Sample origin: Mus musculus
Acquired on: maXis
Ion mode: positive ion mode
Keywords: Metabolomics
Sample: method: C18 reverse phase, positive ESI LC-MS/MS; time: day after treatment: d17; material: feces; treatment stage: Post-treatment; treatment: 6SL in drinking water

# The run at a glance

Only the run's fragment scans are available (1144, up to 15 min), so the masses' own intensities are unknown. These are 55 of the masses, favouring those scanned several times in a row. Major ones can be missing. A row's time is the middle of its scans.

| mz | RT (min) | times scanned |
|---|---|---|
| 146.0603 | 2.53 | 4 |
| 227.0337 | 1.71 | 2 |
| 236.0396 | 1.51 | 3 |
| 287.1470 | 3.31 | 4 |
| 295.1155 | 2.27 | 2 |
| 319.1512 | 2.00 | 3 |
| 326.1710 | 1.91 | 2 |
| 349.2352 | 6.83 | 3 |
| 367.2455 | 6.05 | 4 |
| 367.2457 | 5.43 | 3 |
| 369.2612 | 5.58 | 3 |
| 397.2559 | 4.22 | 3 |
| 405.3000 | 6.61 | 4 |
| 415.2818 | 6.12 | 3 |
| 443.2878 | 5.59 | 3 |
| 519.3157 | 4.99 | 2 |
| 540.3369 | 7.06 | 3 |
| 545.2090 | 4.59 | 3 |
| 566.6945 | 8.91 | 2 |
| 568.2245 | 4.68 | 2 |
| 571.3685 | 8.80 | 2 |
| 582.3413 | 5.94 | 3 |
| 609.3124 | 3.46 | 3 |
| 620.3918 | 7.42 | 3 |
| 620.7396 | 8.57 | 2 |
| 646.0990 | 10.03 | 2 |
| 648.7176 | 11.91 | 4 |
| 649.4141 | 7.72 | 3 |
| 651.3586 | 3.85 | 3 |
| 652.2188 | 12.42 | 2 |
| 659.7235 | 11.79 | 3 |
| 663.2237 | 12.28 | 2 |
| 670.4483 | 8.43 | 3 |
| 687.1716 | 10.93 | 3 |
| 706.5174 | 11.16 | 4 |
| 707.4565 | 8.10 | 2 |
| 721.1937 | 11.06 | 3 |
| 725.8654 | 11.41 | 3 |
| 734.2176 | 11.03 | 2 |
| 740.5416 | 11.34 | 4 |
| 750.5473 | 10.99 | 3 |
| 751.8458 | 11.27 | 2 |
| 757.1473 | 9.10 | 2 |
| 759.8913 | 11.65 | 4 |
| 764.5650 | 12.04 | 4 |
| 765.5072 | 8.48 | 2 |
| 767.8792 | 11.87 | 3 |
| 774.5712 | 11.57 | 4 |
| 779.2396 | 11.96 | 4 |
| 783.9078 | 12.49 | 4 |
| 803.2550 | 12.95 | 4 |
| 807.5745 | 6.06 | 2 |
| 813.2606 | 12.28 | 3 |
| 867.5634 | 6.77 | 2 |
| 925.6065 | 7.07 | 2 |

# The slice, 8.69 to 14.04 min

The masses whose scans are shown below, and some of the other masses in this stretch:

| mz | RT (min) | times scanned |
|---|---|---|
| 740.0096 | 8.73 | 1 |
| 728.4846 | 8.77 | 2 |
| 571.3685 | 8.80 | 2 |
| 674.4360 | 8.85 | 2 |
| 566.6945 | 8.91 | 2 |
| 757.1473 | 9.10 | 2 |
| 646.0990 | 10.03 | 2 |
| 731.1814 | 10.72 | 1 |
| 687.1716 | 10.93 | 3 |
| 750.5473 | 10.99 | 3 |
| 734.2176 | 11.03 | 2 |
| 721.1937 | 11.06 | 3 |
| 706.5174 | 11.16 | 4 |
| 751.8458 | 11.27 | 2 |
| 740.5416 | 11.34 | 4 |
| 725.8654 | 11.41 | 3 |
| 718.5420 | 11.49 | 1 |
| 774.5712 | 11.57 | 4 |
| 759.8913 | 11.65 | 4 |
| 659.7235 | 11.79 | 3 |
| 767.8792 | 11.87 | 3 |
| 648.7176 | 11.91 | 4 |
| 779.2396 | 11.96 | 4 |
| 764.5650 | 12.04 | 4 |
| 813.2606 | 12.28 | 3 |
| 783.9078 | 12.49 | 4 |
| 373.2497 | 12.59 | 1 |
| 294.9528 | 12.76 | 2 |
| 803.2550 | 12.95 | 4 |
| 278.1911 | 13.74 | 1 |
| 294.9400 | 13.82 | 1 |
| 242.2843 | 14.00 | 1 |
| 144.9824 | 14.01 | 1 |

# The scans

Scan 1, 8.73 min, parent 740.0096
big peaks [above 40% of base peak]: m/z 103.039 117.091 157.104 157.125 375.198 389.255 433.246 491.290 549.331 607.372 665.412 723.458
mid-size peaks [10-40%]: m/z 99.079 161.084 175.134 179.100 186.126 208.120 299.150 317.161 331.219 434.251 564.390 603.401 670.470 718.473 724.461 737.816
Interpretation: Small ions: 117.091 C6H13O2+, 103.039 C4H7O3+. Formula: undetermined. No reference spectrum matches.

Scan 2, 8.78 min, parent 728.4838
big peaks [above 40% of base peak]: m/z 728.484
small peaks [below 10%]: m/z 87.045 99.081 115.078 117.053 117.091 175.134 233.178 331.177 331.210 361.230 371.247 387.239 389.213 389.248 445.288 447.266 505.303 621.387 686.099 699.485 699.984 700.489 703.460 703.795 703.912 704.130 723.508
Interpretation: Small ions: 117.053 C5H9O3+, 99.081 C6H11O+, 87.045 C4H7O2+. Formula: undetermined. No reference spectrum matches.

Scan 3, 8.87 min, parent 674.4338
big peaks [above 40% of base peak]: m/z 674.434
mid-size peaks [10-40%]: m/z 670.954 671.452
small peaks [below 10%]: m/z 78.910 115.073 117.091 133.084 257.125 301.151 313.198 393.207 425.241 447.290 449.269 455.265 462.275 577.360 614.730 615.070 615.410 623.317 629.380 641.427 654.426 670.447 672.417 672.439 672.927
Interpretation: Mass differences fit HF to 654.426. Small ions: 117.091 C6H13O2+. Formula: undetermined. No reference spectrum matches.

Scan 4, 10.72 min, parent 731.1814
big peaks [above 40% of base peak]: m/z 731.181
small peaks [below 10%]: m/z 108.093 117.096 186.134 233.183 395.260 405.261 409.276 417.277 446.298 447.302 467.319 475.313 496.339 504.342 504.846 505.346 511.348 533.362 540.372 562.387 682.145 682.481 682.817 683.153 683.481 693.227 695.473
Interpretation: Best ion formula, uncertain: C32H36NaO18+. This scan alone may not settle the call.

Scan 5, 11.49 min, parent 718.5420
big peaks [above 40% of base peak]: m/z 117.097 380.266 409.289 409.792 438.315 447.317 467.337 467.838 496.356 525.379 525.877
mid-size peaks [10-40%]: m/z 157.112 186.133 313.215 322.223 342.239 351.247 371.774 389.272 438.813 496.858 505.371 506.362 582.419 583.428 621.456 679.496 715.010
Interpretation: Best ion formula, uncertain: C39H77NO8P+. This scan alone may not settle the call.

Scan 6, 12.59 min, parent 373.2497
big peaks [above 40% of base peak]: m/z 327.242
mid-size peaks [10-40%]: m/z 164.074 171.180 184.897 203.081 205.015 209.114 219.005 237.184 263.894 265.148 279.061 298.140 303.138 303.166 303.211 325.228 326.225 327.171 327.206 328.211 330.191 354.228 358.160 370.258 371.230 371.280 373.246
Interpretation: Best ion formula, uncertain: C22H33N2O3+.

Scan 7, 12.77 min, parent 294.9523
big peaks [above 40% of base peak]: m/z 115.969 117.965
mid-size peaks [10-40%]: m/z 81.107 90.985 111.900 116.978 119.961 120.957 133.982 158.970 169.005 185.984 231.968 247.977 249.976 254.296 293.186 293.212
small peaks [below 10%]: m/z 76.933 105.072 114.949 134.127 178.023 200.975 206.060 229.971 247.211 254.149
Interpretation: Likely inorganic or metal-containing ion. (p = 0.65)

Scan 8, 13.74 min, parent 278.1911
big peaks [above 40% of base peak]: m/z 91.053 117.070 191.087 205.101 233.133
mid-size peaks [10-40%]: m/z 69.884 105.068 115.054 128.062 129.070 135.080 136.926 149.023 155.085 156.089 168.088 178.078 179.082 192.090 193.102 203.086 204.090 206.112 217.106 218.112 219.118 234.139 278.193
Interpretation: Composition C20H24N+; not identified further.

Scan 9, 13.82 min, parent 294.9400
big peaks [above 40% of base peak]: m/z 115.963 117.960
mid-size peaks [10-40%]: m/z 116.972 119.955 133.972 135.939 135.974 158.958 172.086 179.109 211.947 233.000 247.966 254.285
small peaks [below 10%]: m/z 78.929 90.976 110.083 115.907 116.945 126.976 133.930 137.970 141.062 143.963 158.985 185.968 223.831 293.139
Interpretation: Likely salt cluster ion. (p = 0.65)

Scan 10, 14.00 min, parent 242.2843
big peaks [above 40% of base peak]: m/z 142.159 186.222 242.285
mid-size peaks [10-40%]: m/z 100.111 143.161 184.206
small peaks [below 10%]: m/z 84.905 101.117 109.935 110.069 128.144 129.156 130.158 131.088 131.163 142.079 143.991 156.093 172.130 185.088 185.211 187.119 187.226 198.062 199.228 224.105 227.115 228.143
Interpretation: [M]+ of C16H36N, probably Tetrabutylammonium, CCCC[N+](CCCC)(CCCC)CCCC. (p = 0.79). Likely class: Organonitrogen compounds.
Chance of each structure for C16H36N [M]+: Tetrabutylammonium, CCCC[N+](CCCC)(CCCC)CCCC, p=79%; something else, p=21%
Fragment ions: 100.111: C6H14N+; 128.144: C8H18N+; 130.158: C8H20N+; 142.159: C9H20N+; 184.206: C12H26N+ (loss of C4H10); 186.222: C12H28N+ (loss of C4H8); 242.285: precursor

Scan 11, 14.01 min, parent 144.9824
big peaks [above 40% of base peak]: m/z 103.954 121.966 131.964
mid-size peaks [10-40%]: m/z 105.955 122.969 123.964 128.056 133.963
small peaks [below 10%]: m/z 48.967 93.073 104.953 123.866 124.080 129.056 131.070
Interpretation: Likely inorganic or metal-containing ion. (p = 0.80)

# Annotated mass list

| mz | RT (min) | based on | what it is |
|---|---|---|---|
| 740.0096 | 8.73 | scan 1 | unknown |
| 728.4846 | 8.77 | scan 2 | unknown |
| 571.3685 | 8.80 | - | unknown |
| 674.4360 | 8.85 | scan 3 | unknown |
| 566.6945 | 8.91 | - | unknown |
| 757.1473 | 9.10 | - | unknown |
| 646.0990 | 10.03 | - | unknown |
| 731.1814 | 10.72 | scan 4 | tentatively C32H36NaO18+ |
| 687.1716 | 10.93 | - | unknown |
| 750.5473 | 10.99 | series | likely a PEG-type polymer or detergent, in a series with steps of C2H4O |
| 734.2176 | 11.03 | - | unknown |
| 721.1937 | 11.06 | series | likely a PEG-type polymer or detergent, in a series with steps of C2H4O |
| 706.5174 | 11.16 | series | likely a PEG-type polymer or detergent, in a series with steps of C2H4O |
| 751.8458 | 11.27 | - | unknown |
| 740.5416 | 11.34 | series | likely a PEG-type polymer or detergent, in a series with steps of C2H4O |
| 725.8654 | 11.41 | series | likely a PEG-type polymer or detergent, in a series with steps of C2H4O |
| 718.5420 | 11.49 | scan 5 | tentatively C39H77NO8P+ |
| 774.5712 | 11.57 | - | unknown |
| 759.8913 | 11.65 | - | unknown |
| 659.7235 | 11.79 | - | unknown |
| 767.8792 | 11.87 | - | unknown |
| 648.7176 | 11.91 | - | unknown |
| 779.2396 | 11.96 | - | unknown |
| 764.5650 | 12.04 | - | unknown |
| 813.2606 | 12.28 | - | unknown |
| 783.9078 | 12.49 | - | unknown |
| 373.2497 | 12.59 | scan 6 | tentatively C22H33N2O3+ |
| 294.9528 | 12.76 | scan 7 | probably an inorganic or metal-containing ion |
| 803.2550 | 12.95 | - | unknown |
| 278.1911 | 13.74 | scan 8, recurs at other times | probably C20H24N+ (perhaps background, or a peak's tail) |
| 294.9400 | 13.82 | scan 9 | probably a salt cluster ion |
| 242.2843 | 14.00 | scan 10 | likely Tetrabutylammonium, C16H36N [M]+, usually a lab contaminant |
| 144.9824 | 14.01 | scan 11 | probably an inorganic or metal-containing ion |